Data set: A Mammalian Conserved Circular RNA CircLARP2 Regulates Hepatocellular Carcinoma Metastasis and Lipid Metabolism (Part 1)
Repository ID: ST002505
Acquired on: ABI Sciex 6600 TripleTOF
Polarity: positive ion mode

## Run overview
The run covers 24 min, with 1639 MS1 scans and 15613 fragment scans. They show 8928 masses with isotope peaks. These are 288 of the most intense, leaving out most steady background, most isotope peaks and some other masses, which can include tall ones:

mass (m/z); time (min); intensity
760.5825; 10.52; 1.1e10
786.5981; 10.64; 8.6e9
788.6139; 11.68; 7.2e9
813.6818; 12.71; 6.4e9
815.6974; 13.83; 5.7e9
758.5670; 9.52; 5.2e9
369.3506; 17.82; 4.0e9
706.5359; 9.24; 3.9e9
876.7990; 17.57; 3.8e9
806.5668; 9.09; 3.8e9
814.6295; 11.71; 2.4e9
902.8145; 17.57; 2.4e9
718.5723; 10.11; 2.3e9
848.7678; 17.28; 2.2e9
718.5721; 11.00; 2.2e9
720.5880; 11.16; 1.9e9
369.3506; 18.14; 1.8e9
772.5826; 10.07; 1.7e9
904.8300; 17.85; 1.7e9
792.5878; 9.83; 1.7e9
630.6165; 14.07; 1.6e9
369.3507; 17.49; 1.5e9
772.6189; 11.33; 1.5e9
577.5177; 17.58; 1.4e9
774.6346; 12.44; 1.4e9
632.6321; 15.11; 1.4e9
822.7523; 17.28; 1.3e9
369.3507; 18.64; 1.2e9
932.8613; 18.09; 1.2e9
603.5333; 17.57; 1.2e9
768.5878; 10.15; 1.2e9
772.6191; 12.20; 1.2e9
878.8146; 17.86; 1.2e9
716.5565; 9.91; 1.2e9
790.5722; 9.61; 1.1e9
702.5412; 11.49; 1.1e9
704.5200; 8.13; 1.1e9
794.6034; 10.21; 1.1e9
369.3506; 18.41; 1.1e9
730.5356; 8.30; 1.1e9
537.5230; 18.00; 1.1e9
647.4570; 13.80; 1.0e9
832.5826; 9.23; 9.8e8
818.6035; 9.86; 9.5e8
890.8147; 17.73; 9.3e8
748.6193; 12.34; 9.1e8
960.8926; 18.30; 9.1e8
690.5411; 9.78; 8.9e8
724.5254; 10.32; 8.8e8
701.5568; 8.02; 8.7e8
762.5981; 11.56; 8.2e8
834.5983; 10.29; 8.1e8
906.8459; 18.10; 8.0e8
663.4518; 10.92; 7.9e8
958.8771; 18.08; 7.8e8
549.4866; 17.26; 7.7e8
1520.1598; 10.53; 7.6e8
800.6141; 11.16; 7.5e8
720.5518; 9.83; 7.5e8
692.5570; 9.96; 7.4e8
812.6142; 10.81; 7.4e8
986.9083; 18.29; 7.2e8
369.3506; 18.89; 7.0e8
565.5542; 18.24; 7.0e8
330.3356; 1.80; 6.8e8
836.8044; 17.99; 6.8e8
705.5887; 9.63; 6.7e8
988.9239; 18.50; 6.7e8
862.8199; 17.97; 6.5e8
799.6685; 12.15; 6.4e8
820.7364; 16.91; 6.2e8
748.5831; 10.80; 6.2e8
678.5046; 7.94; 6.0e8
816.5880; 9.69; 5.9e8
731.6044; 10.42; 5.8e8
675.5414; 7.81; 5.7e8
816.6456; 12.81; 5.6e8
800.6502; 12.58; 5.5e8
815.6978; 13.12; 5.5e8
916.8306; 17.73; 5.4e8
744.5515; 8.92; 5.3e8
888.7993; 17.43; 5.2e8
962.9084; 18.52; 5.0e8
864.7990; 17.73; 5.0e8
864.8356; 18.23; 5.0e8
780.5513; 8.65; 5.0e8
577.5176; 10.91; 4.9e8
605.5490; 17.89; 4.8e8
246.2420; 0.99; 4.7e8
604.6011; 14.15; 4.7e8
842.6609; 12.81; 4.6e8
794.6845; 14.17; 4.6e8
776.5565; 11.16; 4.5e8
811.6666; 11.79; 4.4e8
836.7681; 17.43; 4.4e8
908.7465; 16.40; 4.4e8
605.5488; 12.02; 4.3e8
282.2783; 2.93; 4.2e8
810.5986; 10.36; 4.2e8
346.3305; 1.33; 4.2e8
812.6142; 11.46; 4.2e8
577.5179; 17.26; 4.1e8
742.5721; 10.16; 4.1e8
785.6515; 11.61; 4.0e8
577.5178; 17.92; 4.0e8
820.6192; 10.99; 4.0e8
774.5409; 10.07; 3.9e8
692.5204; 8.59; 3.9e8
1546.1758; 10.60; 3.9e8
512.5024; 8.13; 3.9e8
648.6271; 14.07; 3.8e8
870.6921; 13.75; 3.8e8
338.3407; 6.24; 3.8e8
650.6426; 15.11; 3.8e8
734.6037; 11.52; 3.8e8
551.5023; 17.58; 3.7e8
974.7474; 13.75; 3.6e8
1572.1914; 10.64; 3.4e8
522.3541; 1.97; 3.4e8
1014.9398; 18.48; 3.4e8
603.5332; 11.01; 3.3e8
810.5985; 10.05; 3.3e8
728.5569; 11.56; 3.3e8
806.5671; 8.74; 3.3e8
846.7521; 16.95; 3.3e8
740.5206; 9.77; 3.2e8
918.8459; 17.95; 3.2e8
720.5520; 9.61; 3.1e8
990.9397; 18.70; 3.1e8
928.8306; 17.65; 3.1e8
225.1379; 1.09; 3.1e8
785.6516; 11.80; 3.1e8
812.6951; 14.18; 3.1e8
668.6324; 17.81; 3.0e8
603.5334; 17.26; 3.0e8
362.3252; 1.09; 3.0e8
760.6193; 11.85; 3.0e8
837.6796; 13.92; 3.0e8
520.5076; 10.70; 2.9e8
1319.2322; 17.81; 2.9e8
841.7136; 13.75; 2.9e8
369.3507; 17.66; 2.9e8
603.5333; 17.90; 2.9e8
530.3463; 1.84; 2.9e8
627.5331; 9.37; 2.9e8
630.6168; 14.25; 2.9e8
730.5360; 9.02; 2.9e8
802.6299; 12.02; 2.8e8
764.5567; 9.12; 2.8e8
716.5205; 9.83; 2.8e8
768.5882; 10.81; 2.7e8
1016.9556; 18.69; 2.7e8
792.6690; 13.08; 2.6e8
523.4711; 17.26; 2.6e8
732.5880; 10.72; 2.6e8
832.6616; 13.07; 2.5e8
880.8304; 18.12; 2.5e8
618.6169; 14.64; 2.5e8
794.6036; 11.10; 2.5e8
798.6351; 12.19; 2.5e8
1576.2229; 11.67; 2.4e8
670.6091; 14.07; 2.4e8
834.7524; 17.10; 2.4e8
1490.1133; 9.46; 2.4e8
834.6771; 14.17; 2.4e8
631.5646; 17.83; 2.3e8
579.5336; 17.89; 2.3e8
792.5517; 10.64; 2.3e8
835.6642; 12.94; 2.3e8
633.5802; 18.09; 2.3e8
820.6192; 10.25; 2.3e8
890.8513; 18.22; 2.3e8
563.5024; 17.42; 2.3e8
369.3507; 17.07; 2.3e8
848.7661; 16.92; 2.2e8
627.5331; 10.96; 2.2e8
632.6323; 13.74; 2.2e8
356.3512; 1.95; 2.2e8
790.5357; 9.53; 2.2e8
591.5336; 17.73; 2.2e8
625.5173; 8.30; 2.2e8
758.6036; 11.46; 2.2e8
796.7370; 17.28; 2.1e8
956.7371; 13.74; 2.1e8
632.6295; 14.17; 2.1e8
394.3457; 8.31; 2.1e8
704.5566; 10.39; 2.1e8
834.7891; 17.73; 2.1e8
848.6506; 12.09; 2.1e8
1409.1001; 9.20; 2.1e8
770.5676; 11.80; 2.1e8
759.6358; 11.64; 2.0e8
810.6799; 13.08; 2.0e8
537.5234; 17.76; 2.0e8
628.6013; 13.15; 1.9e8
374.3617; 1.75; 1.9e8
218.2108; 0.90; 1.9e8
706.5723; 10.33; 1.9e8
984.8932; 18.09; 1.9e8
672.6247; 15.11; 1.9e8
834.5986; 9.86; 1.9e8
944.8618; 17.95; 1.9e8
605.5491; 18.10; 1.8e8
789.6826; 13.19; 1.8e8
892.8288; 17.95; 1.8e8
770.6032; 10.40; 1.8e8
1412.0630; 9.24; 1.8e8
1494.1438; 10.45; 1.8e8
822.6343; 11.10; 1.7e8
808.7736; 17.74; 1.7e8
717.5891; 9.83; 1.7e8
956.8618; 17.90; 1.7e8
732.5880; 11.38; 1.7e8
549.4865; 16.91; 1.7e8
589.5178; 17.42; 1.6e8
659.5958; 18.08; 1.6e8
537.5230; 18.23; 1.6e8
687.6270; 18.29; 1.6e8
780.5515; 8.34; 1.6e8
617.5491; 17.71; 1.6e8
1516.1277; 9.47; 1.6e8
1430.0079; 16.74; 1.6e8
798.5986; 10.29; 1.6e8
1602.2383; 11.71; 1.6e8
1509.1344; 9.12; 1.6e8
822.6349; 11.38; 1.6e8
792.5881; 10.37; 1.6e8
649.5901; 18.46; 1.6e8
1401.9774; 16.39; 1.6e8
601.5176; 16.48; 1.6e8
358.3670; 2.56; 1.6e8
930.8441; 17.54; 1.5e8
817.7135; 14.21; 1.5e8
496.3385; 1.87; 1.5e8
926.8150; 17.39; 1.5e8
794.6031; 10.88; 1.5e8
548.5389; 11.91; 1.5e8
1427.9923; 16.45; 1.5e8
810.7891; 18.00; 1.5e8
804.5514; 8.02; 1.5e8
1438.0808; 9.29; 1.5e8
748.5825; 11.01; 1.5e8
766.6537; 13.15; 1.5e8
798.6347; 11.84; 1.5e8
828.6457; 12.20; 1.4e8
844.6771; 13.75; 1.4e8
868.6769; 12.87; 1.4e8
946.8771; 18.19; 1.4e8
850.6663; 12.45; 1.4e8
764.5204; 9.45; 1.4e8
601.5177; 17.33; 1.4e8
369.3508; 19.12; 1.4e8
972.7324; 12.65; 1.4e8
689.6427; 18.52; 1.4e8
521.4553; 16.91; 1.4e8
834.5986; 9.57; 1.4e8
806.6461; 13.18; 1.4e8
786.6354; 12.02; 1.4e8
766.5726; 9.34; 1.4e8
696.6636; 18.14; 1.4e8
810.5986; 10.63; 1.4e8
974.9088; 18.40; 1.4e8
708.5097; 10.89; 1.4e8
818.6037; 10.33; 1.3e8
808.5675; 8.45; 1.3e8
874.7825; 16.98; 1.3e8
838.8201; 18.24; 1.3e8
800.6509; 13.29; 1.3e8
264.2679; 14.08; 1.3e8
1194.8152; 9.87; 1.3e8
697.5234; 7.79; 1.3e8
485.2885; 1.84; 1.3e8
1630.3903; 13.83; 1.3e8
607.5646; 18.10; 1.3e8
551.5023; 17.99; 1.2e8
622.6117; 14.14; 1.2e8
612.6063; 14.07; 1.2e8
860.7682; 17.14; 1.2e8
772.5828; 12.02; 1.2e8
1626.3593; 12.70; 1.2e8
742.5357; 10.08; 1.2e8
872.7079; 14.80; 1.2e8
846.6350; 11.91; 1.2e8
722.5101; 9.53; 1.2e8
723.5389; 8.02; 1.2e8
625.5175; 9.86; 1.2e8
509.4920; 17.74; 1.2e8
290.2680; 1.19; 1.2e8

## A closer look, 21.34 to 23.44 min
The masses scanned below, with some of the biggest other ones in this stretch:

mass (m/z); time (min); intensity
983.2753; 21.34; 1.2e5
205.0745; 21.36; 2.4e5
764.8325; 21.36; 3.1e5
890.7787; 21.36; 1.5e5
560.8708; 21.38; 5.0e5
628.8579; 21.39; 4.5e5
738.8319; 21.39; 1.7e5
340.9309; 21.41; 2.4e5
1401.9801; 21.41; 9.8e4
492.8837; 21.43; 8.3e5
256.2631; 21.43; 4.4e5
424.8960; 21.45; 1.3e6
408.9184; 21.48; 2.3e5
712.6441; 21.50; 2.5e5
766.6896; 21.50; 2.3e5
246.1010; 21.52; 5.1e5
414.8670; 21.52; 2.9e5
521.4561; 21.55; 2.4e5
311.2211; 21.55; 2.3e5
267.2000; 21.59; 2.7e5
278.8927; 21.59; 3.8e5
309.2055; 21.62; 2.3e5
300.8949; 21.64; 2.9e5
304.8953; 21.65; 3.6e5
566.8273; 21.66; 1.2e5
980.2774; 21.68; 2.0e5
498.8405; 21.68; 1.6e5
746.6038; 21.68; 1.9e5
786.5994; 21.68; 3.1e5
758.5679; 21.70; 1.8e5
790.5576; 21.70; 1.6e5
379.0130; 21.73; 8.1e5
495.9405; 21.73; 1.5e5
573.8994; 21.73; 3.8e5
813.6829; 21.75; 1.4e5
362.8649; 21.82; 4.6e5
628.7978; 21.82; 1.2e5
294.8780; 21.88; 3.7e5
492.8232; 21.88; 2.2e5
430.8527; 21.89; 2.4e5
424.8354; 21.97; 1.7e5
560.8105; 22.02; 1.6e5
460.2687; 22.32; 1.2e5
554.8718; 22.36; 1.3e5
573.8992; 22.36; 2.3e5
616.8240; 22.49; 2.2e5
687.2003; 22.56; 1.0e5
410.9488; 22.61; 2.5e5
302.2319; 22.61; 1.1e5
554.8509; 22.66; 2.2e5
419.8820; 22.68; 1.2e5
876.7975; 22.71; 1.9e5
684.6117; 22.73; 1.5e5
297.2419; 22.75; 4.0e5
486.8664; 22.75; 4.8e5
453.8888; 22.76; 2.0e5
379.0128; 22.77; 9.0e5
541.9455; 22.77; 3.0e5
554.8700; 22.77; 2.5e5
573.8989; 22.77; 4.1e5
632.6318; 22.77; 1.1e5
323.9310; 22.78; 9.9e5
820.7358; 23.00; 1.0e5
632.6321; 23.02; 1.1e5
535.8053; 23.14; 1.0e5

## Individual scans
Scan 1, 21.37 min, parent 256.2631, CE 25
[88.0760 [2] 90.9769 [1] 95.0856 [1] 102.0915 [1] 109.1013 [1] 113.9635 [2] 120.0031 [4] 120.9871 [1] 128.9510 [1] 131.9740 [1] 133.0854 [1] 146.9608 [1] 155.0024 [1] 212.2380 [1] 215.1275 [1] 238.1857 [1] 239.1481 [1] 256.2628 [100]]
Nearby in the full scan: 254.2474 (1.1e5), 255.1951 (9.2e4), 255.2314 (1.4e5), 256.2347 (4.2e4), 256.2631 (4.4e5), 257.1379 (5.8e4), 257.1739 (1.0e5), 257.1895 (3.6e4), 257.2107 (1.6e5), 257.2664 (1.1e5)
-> Tentative composition C16H34NO+. This ion alone may not settle the call.

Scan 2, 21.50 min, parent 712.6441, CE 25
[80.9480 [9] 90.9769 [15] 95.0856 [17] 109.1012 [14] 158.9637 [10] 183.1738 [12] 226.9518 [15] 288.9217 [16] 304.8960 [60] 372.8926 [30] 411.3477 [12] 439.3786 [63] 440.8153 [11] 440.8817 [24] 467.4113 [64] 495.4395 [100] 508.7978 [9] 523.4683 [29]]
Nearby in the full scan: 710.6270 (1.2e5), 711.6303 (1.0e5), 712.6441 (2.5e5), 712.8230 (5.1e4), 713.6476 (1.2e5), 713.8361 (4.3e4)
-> triacylglycerol; TG 40:0; C43H82O6; [M+NH4]+.
Assigned peaks:
- 95.0856 C7H11+
- 109.1012 C8H13+
- 183.1738 C12H23O+
- 411.3477 C25H47O4+
- 439.3786 C27H51O4+
- 467.4113 C29H55O4+
- 495.4395 C31H59O4+

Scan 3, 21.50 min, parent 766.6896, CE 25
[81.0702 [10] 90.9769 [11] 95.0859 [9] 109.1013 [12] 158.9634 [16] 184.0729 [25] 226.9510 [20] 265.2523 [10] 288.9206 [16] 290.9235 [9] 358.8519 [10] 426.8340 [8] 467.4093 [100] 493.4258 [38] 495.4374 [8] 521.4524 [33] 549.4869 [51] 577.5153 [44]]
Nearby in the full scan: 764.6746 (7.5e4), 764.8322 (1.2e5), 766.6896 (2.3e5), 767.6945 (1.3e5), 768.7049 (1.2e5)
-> C47H92NO6+; most likely C47H88O6 as [M+NH4]+. No structure assigned. (p = 0.96). Class: Glycerolipids.
Assigned peaks:
- 81.0702 C6H9+
- 95.0859 C7H11+
- 109.1013 C8H13+
- 265.2523 C18H33O+
- 467.4093 C29H55O4+
- 493.4258 C31H57O4+
- 549.4869 C35H65O4+

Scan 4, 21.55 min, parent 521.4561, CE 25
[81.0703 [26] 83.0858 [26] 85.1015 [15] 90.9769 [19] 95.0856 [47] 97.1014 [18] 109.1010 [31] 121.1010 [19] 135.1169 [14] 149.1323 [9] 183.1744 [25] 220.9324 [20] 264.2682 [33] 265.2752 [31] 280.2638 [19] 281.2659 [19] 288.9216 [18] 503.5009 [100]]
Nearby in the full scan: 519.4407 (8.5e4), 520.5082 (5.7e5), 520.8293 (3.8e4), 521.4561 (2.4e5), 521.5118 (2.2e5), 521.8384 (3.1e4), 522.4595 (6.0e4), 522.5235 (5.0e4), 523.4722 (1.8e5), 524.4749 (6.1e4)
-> Low-mass fragments fit 149.1323 C11H17+, 135.1169 C10H15+, 121.1010 C9H13+, 109.1010 C8H13+, 97.1014 C7H13+, 95.0856 C7H11+, 85.1015 C6H13+, 83.0858 C6H11+, 81.0703 C6H9+. The spectrum may be mixed.

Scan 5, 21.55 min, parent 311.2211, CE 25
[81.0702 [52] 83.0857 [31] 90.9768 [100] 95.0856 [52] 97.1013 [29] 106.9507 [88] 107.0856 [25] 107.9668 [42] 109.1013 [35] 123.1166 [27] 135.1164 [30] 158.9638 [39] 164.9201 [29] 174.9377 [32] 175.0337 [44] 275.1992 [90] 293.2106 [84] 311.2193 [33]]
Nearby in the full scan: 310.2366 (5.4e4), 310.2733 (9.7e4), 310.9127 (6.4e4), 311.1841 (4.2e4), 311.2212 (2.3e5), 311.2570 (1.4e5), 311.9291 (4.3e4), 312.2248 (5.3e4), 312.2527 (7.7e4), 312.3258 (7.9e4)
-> Tentative composition C18H31O4+. The spectrum may be mixed.

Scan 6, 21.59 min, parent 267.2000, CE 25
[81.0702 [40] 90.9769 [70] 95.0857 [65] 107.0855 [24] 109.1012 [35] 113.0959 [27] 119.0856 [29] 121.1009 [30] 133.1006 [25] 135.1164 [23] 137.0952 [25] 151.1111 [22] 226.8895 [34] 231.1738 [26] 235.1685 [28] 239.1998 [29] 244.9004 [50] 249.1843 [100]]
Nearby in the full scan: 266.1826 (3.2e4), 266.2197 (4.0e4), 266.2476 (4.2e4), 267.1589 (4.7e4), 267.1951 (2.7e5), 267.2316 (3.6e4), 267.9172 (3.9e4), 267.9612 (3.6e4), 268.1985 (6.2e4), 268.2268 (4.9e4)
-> No annotation.

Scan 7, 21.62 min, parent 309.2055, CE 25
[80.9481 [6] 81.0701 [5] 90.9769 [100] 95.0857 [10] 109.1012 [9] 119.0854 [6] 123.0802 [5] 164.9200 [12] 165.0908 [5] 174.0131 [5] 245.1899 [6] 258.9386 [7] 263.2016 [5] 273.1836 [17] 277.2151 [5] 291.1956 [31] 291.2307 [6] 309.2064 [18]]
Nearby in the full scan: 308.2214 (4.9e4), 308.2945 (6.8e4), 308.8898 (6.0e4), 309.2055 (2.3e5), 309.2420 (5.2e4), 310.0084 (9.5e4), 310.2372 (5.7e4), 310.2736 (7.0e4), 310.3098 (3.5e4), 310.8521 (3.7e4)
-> Tentative composition C18H29O4+. This ion alone may not settle the call. Much of the strong signal is not assigned to this ion.

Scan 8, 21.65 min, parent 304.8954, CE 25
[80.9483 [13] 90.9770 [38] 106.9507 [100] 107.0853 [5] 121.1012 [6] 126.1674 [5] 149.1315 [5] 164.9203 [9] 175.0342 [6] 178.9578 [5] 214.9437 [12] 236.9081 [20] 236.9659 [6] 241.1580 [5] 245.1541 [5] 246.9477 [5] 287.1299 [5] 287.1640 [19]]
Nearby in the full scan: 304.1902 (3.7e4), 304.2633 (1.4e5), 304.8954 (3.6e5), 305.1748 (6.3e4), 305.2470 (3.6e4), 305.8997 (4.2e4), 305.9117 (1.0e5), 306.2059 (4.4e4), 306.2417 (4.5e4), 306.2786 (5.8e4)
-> Reads as inorganic or metal-containing ion. (p = 0.80)

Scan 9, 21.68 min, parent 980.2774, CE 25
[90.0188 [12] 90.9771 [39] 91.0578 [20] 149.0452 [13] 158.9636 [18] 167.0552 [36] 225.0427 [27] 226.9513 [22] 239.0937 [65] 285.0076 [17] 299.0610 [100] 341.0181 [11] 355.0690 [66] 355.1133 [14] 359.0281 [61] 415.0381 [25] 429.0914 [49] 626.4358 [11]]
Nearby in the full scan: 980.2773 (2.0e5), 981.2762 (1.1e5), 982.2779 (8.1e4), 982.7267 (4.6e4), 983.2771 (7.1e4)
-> Reads as siloxane background ion. (p = 0.95)

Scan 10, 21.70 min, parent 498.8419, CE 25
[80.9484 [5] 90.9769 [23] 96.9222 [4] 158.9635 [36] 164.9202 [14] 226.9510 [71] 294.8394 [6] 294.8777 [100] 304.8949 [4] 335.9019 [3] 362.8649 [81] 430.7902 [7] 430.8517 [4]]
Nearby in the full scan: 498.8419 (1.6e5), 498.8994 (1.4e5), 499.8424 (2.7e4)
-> Reads as inorganic or metal-containing ion. (p = 0.80)

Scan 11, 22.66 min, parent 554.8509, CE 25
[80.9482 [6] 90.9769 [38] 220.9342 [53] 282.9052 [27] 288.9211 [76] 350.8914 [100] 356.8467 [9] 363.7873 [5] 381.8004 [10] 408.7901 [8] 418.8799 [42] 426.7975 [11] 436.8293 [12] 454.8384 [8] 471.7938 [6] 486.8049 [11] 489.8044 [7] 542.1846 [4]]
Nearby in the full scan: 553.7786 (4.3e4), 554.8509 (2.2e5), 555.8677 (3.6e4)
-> Reads as inorganic or metal-containing ion. (p = 0.80)

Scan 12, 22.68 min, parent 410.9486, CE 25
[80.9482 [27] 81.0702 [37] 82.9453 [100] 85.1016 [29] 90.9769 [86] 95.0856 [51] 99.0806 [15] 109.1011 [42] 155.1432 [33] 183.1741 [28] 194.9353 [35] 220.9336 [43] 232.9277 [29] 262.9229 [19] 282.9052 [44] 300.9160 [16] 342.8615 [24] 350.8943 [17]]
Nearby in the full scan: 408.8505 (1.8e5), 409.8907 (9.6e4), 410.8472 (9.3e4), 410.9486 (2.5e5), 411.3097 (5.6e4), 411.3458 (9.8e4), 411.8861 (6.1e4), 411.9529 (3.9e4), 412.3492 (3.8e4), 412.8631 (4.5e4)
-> Low-mass fragments fit 155.1432 C10H19O+, 109.1011 C8H13+, 99.0806 C6H11O+, 95.0856 C7H11+, 85.1016 C6H13+, 81.0702 C6H9+.

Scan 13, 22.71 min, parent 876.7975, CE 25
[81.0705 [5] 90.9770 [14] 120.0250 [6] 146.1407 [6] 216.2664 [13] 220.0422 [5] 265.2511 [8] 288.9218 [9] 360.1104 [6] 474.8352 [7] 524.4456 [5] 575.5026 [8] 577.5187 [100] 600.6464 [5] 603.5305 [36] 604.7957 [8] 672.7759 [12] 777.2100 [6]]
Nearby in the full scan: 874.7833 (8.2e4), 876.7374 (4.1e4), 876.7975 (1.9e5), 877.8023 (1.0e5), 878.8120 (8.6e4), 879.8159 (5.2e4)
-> Tentative composition C55H106NO6+.
Assigned peaks:
- 81.0705 C6H9+
- 575.5026 C37H67O4+
- 577.5187 C37H69O4+
- 600.6464 C42H82N+

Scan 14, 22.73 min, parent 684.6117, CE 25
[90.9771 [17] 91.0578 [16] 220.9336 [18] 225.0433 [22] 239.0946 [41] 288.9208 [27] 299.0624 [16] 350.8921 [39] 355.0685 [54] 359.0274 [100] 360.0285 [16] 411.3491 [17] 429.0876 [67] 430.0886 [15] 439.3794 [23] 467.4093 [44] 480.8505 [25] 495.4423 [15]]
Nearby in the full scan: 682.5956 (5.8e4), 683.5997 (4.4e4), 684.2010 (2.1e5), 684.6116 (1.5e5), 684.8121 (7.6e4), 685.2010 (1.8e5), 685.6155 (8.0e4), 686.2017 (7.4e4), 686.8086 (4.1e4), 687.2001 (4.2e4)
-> Reads as siloxane background ion. (p = 0.95) The spectrum may be mixed.

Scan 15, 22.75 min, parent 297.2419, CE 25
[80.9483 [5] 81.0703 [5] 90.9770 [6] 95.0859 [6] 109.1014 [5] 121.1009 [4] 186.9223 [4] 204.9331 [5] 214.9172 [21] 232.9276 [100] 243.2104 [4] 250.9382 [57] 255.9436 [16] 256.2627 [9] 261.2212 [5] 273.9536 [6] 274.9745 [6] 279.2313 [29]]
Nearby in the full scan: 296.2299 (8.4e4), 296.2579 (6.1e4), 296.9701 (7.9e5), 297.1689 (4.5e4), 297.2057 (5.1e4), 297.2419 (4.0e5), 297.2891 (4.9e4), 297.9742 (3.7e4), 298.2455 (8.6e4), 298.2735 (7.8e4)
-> Composition C18H33O3+; not identified further. Much of the strong signal is not assigned to this ion. The spectrum may be mixed.

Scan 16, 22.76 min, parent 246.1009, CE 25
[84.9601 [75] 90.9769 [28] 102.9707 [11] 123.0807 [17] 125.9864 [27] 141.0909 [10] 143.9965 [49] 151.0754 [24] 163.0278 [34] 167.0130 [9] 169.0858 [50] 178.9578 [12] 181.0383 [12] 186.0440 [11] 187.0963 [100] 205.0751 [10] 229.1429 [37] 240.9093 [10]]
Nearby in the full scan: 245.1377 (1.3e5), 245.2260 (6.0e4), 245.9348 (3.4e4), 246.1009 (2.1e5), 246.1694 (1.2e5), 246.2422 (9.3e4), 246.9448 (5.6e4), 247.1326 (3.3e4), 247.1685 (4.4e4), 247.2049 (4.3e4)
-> Low-mass fragments fit 141.0909 C8H13O2+, 123.0807 C8H11O+. The spectrum may be mixed.

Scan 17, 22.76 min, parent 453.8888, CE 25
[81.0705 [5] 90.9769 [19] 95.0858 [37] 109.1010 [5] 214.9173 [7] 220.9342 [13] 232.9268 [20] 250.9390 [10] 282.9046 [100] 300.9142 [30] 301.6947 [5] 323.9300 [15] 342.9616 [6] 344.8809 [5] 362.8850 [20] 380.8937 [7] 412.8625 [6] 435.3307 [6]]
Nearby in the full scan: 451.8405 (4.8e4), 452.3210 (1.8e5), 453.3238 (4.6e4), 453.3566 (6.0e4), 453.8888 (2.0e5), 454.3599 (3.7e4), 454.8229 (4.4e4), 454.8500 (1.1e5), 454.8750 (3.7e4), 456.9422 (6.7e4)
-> Reads as inorganic or metal-containing ion. (p = 0.80)

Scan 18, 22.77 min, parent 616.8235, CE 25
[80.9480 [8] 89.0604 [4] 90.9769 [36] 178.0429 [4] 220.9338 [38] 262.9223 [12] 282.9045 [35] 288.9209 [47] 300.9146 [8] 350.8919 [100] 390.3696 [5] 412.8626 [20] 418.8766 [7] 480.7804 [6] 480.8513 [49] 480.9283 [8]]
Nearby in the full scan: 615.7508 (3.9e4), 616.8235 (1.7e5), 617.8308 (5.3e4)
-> Reads as inorganic or metal-containing ion. (p = 0.80)

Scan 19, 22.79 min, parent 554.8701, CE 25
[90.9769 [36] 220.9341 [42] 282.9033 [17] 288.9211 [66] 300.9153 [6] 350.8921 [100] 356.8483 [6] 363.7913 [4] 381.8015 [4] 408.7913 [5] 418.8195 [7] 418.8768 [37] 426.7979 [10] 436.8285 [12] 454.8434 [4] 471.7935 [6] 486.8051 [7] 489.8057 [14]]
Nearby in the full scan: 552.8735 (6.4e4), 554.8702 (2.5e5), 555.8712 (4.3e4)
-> Reads as inorganic or metal-containing ion. (p = 0.80)

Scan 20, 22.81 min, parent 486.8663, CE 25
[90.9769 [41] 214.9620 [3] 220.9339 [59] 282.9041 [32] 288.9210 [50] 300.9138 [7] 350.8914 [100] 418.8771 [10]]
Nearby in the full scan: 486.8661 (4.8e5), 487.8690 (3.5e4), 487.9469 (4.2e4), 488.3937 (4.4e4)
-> Reads as inorganic or metal-containing ion. (p = 0.80)

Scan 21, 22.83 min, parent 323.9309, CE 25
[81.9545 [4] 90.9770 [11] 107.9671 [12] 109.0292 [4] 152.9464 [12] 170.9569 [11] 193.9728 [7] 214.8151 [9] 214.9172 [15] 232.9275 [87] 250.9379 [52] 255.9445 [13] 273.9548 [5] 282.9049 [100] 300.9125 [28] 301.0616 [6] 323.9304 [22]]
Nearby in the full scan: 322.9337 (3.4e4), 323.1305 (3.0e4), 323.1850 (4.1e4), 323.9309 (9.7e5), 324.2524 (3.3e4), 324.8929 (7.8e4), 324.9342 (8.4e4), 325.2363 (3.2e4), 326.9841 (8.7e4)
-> Reads as inorganic or metal-containing ion. (p = 0.80)

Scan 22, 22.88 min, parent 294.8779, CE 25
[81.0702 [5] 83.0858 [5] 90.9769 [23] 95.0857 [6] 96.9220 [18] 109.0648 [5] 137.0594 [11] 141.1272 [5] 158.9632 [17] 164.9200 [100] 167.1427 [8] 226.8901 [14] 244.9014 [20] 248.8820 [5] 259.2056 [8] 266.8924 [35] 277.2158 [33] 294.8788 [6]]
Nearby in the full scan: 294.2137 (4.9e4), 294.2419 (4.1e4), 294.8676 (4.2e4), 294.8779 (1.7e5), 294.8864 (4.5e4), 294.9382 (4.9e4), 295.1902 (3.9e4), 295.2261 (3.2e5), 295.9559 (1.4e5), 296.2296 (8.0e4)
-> Not annotated. The spectrum may be mixed.

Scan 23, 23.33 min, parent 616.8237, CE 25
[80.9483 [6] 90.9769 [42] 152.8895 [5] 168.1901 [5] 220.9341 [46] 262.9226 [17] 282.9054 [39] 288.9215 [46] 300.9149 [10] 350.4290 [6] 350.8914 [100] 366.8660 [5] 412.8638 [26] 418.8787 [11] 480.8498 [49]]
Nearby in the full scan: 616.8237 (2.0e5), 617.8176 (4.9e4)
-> Reads as inorganic or metal-containing ion. (p = 0.80)

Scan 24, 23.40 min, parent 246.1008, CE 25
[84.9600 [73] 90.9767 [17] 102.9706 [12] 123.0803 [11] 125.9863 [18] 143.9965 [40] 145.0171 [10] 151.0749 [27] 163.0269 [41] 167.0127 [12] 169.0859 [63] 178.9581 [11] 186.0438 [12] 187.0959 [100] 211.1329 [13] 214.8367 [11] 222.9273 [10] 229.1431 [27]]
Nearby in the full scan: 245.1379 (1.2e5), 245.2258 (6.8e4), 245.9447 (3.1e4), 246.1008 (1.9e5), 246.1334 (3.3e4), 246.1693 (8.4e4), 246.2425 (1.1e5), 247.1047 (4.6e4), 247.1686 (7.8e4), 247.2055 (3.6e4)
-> Low-mass fragments fit 123.0803 C8H11O+. The spectrum may be mixed.

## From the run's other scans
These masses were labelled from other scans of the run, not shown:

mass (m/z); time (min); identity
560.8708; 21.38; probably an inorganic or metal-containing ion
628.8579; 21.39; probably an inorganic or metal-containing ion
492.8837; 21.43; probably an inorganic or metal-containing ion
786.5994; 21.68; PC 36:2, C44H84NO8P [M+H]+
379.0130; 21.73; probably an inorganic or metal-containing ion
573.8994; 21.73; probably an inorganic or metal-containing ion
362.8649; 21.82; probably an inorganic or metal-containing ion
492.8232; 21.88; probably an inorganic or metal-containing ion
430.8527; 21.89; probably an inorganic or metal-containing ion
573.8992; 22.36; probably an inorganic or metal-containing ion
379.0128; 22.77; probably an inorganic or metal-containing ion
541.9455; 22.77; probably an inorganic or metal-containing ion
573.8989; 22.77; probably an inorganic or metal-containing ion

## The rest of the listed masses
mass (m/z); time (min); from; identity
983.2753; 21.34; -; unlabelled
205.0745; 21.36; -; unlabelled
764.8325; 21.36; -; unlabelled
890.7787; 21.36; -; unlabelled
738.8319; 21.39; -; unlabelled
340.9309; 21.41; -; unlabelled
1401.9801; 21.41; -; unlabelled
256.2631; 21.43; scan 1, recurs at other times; tentatively C16H34NO+ (perhaps background, or a peak's tail)
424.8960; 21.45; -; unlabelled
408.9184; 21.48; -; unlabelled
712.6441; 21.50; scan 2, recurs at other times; TG 40:0, C43H82O6 [M+NH4]+ (perhaps background, or a peak's tail)
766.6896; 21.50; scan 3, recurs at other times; probably C47H88O6 [M+NH4]+ (perhaps background, or a peak's tail)
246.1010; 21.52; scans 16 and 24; unlabelled
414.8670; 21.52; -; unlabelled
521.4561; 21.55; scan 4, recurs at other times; unlabelled (perhaps background, or a peak's tail)
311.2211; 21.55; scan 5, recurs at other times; tentatively C18H31O4+ (the spectrum may be mixed) (perhaps background, or a peak's tail)
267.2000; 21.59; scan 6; unlabelled
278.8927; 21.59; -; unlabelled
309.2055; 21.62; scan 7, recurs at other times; tentatively C18H29O4+ (the spectrum may be mixed) (perhaps background, or a peak's tail)
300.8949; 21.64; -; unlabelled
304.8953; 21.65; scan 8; probably an inorganic or metal-containing ion
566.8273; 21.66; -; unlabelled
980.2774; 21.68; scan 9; probably a siloxane background ion
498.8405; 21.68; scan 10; probably an inorganic or metal-containing ion
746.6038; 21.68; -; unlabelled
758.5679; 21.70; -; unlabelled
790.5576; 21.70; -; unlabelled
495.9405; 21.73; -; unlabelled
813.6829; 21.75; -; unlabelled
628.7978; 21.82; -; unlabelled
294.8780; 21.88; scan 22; unlabelled
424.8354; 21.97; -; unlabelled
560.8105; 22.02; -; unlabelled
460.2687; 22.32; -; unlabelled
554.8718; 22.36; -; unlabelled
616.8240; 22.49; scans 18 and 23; probably an inorganic or metal-containing ion
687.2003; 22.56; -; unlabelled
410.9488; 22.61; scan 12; unlabelled
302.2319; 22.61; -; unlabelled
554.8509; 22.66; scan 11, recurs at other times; probably an inorganic or metal-containing ion (perhaps background, or a peak's tail)
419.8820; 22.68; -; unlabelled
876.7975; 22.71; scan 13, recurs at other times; tentatively C55H106NO6+ (perhaps background, or a peak's tail)
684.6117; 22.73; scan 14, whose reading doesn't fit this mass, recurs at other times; unlabelled (perhaps background, or a peak's tail)
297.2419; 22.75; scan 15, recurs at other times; probably C18H33O3+ (the spectrum may be mixed) (perhaps background, or a peak's tail)
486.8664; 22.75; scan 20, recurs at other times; probably an inorganic or metal-containing ion (perhaps background, or a peak's tail)
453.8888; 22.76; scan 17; probably an inorganic or metal-containing ion
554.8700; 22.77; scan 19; probably an inorganic or metal-containing ion
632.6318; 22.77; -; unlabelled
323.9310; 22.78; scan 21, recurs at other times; probably an inorganic or metal-containing ion (perhaps background, or a peak's tail)
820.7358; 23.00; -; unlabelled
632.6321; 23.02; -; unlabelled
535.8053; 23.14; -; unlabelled